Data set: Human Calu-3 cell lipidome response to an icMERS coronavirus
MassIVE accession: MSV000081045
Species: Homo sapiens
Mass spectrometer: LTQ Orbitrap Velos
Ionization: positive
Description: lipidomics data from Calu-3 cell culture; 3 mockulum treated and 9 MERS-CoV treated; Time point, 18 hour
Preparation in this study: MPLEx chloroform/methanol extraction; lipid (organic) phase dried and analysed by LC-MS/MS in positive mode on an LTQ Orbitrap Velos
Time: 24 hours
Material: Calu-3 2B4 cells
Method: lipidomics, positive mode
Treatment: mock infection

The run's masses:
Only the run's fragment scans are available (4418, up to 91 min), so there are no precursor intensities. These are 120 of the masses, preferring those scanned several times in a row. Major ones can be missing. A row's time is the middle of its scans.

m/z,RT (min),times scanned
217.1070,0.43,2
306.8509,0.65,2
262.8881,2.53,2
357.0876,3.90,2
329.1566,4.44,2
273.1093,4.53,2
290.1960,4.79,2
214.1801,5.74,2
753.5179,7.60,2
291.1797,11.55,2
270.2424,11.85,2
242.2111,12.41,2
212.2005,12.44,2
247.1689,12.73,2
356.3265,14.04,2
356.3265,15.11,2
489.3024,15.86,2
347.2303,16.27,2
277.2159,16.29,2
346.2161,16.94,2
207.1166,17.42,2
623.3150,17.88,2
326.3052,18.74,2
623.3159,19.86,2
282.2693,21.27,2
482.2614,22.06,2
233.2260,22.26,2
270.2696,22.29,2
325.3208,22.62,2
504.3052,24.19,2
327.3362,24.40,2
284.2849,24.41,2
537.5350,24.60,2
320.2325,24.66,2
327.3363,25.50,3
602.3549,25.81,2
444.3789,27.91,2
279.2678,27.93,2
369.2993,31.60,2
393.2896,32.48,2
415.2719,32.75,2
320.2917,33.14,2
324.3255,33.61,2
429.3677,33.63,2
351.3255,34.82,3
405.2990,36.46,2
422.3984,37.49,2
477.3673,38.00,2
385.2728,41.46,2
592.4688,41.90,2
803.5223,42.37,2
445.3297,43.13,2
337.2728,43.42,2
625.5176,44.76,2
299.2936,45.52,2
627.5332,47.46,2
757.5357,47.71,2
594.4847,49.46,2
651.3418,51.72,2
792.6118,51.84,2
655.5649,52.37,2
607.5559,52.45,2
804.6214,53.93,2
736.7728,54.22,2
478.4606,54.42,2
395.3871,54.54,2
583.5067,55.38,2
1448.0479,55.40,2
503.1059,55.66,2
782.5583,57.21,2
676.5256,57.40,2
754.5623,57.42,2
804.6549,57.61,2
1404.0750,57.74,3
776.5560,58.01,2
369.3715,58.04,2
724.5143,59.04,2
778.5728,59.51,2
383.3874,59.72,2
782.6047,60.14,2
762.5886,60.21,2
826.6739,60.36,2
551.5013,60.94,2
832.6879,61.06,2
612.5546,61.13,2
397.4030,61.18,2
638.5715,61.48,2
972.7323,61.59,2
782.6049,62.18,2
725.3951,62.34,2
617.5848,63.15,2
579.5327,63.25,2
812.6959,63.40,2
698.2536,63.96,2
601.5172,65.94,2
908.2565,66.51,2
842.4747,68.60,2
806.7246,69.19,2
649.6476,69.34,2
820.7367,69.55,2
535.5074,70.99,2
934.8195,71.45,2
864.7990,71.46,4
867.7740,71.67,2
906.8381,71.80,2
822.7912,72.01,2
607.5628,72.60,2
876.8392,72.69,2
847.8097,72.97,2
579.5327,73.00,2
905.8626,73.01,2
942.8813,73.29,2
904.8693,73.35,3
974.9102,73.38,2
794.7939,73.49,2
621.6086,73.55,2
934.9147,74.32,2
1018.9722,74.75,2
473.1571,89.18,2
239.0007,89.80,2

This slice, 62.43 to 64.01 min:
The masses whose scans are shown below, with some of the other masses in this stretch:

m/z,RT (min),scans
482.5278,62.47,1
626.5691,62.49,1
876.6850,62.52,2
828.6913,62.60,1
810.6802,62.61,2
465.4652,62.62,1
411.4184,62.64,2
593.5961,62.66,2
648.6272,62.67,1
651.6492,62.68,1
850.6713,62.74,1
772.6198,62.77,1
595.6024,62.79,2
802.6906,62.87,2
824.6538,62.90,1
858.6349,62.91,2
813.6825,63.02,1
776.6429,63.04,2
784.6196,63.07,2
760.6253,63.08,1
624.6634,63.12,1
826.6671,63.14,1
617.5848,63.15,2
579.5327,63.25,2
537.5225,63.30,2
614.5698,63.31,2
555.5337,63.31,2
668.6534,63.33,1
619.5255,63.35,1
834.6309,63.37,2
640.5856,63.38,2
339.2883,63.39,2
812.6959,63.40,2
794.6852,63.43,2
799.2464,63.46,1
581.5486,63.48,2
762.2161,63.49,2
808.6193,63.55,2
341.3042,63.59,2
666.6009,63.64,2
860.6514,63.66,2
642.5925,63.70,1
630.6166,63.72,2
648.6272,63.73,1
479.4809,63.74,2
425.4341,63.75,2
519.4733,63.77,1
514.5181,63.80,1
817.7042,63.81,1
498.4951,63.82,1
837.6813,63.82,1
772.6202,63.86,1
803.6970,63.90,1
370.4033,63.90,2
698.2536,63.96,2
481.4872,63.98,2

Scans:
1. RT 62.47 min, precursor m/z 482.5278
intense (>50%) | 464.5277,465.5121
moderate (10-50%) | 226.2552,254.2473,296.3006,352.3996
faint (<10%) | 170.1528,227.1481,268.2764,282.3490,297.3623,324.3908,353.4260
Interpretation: Ion formula C32H68NO+; adduct and structure open. This scan alone may not settle the call.

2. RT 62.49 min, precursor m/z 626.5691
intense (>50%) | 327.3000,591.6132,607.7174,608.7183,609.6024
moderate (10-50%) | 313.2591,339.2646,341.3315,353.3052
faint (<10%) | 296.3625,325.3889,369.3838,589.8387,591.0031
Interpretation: Best ion formula, uncertain: C38H76NO5+. This scan alone may not settle the call. Much of the strong signal is not assigned to this ion.

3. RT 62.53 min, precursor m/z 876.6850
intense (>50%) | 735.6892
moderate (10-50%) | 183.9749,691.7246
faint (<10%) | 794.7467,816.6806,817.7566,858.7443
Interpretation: [M+H]+ of PC O-44:6, C52H94NO7P. This scan alone may not settle the call.
Peak formulas, by exact mass:
m/z 735.6892 C50H89NO2+•

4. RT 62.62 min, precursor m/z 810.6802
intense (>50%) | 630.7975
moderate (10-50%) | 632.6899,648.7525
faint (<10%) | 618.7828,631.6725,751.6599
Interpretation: Ion formula C48H92NO8+; adduct and structure open. This scan alone may not settle the call. Much of the strong signal is not assigned to this ion.

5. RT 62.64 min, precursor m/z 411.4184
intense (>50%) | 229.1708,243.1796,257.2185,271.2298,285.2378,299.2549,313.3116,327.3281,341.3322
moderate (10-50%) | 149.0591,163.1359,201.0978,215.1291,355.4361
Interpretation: Best ion formula, uncertain: C27H55O2+. Much of the strong signal is not assigned to this ion.

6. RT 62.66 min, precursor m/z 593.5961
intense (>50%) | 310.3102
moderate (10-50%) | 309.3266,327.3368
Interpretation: Likely CCCCCCCCCCCCCCCCCC(=O)NCCNC(=O)CCCCCCCCCCCCCCCCC or a close isomer (C38H76N2O2, [M+H]+). Class: Fatty Acyls.
Peak formulas, by exact mass:
m/z 309.3266 C20H41N2+
m/z 310.3102 C20H40NO+
m/z 327.3368 C20H43N2O+

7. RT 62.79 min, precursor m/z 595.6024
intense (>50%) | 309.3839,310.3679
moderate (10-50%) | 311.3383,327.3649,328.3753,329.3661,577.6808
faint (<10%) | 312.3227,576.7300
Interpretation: Best ion formula, uncertain: C38H77N2O2+. What was isolated is the M+2 isotope of that ion.

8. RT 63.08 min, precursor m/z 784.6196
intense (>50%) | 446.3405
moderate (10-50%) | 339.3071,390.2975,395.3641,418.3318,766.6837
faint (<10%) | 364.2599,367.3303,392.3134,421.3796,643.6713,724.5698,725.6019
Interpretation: Tentatively the lipid PE O-40:3 (C45H86NO7P, [M+H]+). This scan alone may not settle the call.
Peak formulas, by exact mass:
m/z 364.2599 C18H39NO4P+
m/z 418.3318 C26H44NO3+
m/z 421.3796 C24H54O3P+
m/z 446.3405 C24H49NO4P+

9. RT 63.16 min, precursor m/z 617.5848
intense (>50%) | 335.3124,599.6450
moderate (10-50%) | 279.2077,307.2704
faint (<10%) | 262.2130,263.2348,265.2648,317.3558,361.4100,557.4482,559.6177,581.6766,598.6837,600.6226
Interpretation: Best ion formula, uncertain: C41H77O3+. This scan alone may not settle the call. Much of the strong signal is not assigned to this ion.

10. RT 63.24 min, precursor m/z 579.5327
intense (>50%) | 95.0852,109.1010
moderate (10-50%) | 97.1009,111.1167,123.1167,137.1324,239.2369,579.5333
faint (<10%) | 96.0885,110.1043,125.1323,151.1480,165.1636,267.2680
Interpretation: Best ion formula, uncertain: C37H71O4+.
Peak formulas, by exact mass:
m/z 95.0852 C7H11+
m/z 97.1009 C7H13+
m/z 109.1010 C8H13+
m/z 111.1167 C8H15+
m/z 123.1167 C9H15+
m/z 137.1324 C10H17+
m/z 151.1480 C11H19+
m/z 239.2369 C16H31O+
m/z 267.2680 C18H35O+
m/z 579.5333 C37H71O4+ precursor

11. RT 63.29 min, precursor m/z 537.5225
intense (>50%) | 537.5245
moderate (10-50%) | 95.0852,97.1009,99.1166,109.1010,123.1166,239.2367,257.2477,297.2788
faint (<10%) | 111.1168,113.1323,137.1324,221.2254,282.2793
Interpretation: Ranked ion formulas (unconfirmed): C35H69O3+, score 0.87. If right, neutral C35H68O3, [M+H]+. If C35H69O3+: peaks explained: 297.2788 C19H37O2+, 257.2477 C16H33O2+, 239.2367 C16H31O+, 221.2254 C16H29+, 137.1324 C10H17+, 123.1166 C9H15+, 113.1323 C8H17+, 111.1168 C8H15+, 109.1010 C8H13+, 99.1166 C7H15+, 97.1009 C7H13+, 95.0852 C7H11+.

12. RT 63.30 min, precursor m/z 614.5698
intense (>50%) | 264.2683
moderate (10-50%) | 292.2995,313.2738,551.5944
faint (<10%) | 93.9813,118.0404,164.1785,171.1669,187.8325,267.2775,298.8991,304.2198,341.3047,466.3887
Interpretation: Ion formula C37H76NO5+; adduct and structure open. This scan alone may not settle the call.
Peak formulas, by exact mass:
m/z 264.2683 C18H34N+
m/z 292.2995 C20H38N+
m/z 313.2738 C19H37O3+
m/z 341.3047 C21H41O3+

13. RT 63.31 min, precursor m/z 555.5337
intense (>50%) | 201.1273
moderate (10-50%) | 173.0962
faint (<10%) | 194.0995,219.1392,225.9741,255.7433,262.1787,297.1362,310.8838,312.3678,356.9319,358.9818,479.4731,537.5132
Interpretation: Best ion formula, uncertain: C35H71O4+. This scan alone may not settle the call.

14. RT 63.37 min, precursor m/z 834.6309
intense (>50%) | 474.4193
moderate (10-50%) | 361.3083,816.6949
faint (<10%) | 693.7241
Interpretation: Ion formula C49H89NO7P+; adduct and structure open. This scan alone may not settle the call.
Peak formulas, by exact mass:
m/z 361.3083 C24H41O2+

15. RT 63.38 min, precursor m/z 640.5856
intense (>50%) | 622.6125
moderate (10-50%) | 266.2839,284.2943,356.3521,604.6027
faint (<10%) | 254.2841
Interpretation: Ion formula C39H78NO5+; adduct and structure open. Much of the strong signal is not assigned to this ion.

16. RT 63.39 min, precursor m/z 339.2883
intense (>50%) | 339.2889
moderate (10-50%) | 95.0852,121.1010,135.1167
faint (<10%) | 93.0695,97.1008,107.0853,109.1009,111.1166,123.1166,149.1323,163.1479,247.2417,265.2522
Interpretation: Likely formula C21H40O4 ([M+H-H2O]+, ion C21H39O3+).
Peak formulas, by exact mass:
m/z 93.0695 C7H9+
m/z 95.0852 C7H11+
m/z 97.1008 C7H13+
m/z 107.0853 C8H11+
m/z 109.1009 C8H13+
m/z 111.1166 C8H15+
m/z 121.1010 C9H13+
m/z 123.1166 C9H15+
m/z 135.1167 C10H15+
m/z 149.1323 C11H17+
m/z 163.1479 C12H19+
m/z 247.2417 C18H31+
m/z 265.2522 C18H33O+
m/z 339.2889 C21H39O3+ precursor

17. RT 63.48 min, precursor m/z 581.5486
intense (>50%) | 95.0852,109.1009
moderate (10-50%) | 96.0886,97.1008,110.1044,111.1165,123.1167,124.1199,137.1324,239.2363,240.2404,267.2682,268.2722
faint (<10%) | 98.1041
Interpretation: Ranked ion formulas (unconfirmed): C37H73O4+, score 0.73. If right, neutral C37H72O4, [M+H]+. If C37H73O4+: fragments: 267.2682 C18H35O+, 239.2363 C16H31O+, 137.1324 C10H17+, 123.1167 C9H15+, 111.1165 C8H15+, 109.1009 C8H13+, 97.1008 C7H13+, 95.0852 C7H11+.

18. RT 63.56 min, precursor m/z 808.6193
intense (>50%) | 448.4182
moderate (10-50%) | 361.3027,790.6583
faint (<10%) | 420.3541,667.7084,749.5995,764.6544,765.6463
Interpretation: Ion formula C47H87NO7P+; adduct and structure open. This scan alone may not settle the call.

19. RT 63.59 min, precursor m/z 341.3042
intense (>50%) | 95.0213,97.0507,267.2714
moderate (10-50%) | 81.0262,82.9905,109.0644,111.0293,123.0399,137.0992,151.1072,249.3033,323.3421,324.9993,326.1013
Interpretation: Ion formula C21H41O3+; adduct and structure open. This scan alone may not settle the call. Much of the strong signal is not assigned to this ion.

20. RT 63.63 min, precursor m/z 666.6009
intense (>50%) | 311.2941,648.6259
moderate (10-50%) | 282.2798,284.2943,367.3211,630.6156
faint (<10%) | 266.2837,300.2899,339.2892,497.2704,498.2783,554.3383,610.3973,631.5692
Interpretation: Ion formula C41H80NO5+; adduct and structure open.

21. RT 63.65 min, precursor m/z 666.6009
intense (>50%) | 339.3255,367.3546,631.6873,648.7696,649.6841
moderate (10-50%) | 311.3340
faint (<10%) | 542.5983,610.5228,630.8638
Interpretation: Best ion formula, uncertain: C41H80NO5+. This scan alone may not settle the call. Much of the strong signal is not assigned to this ion.

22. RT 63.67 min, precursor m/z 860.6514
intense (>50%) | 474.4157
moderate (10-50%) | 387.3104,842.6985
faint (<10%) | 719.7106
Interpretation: Ion formula C51H91NO7P+; adduct and structure open. This scan alone may not settle the call.

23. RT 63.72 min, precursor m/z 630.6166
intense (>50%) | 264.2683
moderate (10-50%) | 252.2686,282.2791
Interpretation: Tentatively the lipid Cer 42:2;O2 (C42H81NO3, [M+H-H2O]+).
Peak formulas, by exact mass:
m/z 252.2686 C17H34N+
m/z 264.2683 C18H34N+
m/z 282.2791 C18H36NO+

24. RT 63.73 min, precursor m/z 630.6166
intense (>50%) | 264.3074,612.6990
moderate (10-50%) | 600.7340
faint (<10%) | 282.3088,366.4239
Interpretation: Ion formula C42H80NO2+; adduct and structure open. This scan alone may not settle the call. Much of the strong signal is not assigned to this ion.

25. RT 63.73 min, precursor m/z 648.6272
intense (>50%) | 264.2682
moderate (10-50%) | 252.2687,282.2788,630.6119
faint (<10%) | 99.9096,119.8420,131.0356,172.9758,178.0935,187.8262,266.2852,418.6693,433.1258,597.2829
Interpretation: Appears at about the same time as scan 23, and together they fit one molecule, C42H81NO3, as [M+H-H2O]+ there and [M+H]+ here. [M+H]+ of Cer 18:1;O2/24:1, C42H81NO3 (rule-based lipid annotation). Double-bond positions are not determined.
Peak formulas, by exact mass:
m/z 252.2687 C17H34N+
m/z 264.2682 C18H34N+
m/z 282.2788 C18H36NO+

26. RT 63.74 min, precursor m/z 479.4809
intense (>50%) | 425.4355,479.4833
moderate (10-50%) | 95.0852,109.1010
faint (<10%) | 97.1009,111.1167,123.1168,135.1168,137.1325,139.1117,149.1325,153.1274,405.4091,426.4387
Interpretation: Best ion formula, uncertain: C32H63O2+.
Peak formulas, by exact mass:
m/z 95.0852 C7H11+
m/z 97.1009 C7H13+
m/z 109.1010 C8H13+
m/z 111.1167 C8H15+
m/z 123.1168 C9H15+
m/z 135.1168 C10H15+
m/z 137.1325 C10H17+
m/z 139.1117 C9H15O+
m/z 149.1325 C11H17+
m/z 153.1274 C10H17O+
m/z 405.4091 C28H53O+
m/z 425.4355 C28H57O2+
m/z 479.4833 C32H63O2+ precursor

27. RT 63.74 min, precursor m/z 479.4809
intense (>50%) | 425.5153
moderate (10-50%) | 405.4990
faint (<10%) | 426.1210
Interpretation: Best ion formula, uncertain: C32H63O2+. This scan alone may not settle the call. Much of the strong signal is not assigned to this ion.

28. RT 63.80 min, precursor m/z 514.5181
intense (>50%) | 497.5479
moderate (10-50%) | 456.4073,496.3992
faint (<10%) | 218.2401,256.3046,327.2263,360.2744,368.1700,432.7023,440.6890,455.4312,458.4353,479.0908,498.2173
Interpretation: Best ion formula, uncertain: C32H68NO3+. This scan alone may not settle the call. Much of the strong signal is not assigned to this ion.

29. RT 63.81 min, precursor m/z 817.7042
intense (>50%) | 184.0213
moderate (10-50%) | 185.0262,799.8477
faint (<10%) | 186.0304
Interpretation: Best ion formula, uncertain: C47H96N2O6P+. What was isolated is the M+2 isotope of that ion.

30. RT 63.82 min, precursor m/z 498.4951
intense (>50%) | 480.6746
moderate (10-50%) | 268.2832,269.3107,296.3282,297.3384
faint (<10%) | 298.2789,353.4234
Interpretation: Best ion formula, uncertain: C32H65O3+. What was isolated is the M+1 isotope of that ion.

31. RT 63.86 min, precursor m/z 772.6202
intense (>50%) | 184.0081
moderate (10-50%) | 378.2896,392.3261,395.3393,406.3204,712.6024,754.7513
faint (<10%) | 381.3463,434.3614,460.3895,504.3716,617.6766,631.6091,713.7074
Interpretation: Best ion formula, uncertain: C44H87NO7P+.

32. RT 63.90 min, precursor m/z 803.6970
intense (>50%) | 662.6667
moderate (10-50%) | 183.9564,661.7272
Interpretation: Tentatively the lipid PE-Cer 44:0;O2 (C46H95N2O6P, [M+H]+). This scan alone may not settle the call.

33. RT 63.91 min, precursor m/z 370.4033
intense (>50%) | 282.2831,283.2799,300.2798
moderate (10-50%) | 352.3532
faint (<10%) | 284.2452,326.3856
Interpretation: Ion formula C24H52NO+; adduct and structure open. This scan alone may not settle the call. Much of the strong signal is not assigned to this ion.

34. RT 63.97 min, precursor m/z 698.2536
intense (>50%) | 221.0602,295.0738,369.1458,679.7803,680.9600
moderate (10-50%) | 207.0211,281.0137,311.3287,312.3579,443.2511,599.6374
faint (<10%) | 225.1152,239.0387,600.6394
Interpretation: Likely siloxane background ion. This scan alone may not settle the call.

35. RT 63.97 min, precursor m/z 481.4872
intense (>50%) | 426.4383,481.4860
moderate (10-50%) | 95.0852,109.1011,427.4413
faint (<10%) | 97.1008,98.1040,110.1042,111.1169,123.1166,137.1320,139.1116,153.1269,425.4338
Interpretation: Low-mass fragments fit 139.1116 C9H15O+, 137.1320 C10H17+, 123.1166 C9H15+, 111.1169 C8H15+, 109.1011 C8H13+, 97.1008 C7H13+, 95.0852 C7H11+.

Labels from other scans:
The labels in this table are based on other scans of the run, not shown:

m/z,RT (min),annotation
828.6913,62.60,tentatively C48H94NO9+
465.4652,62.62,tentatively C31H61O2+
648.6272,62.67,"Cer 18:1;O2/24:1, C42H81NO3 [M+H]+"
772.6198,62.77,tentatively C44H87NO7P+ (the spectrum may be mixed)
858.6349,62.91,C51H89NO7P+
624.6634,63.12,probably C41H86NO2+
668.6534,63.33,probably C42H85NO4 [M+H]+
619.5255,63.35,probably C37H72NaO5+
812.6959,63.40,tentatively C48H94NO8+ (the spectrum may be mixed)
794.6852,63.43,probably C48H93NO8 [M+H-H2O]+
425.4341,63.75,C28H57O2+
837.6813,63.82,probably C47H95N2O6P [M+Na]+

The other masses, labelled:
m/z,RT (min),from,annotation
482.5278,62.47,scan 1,probably C32H68NO+
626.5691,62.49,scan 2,tentatively C38H76NO5+ (the spectrum may be mixed)
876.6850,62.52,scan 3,"likely PC O-44:6, C52H94NO7P [M+H]+"
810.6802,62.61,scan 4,probably C48H92NO8+ (the spectrum may be mixed)
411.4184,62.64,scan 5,tentatively C27H55O2+ (the spectrum may be mixed)
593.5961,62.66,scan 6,"likely CCCCCCCCCCCCCCCCCC(=O)NCCNC(=O)CCCCCCCCCCCCCCCCC or an isomer, C38H76N2O2 [M+H]+, usually a lab contaminant"
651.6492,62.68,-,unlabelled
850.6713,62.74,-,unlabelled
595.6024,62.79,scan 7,perhaps an isotope peak of C38H77N2O2+
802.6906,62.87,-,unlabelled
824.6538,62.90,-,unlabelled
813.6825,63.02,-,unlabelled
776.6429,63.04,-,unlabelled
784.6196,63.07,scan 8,"tentatively PE O-40:3, C45H86NO7P [M+H]+"
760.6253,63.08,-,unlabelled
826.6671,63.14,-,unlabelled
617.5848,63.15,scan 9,tentatively C41H77O3+ (the spectrum may be mixed)
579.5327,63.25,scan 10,tentatively C37H71O4+
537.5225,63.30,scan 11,unlabelled
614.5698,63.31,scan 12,probably C37H76NO5+
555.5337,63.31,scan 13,tentatively C35H71O4+
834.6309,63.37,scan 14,probably C49H89NO7P+
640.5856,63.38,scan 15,probably C39H78NO5+ (the spectrum may be mixed)
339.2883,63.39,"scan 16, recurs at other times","probably C21H40O4 [M+H-H2O]+ (perhaps background, or a peak's tail)"
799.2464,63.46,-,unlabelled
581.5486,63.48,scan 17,unlabelled
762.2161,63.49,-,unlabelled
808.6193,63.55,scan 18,probably C47H87NO7P+
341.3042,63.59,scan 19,probably C21H41O3+ (the spectrum may be mixed)
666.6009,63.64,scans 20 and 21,probably C41H80NO5+
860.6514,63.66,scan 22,probably C51H91NO7P+
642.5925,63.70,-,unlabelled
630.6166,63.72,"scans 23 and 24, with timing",probably [M+H-H2O]+ of the molecule that gives 648.6272 (Cer 18:1;O2/24:1)
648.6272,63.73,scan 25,"Cer 18:1;O2/24:1, C42H81NO3 [M+H]+"
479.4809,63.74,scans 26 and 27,tentatively C32H63O2+
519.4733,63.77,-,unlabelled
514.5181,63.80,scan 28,tentatively C32H68NO3+ (the spectrum may be mixed)
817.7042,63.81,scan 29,perhaps an isotope peak of C47H96N2O6P+
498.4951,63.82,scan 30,perhaps an isotope peak of C32H65O3+
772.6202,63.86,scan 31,tentatively C44H87NO7P+
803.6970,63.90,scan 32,"tentatively PE-Cer 44:0;O2, C46H95N2O6P [M+H]+"
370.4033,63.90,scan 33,probably C24H52NO+ (the spectrum may be mixed)
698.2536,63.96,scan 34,probably a siloxane background ion
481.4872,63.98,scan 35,unlabelled

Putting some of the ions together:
- At 63.73 min, 2 masses probably come from one molecule, Cer 18:1;O2/24:1 (C42H81NO3): 648.6272 [M+H]+ and 630.6166 [M+H-H2O]+.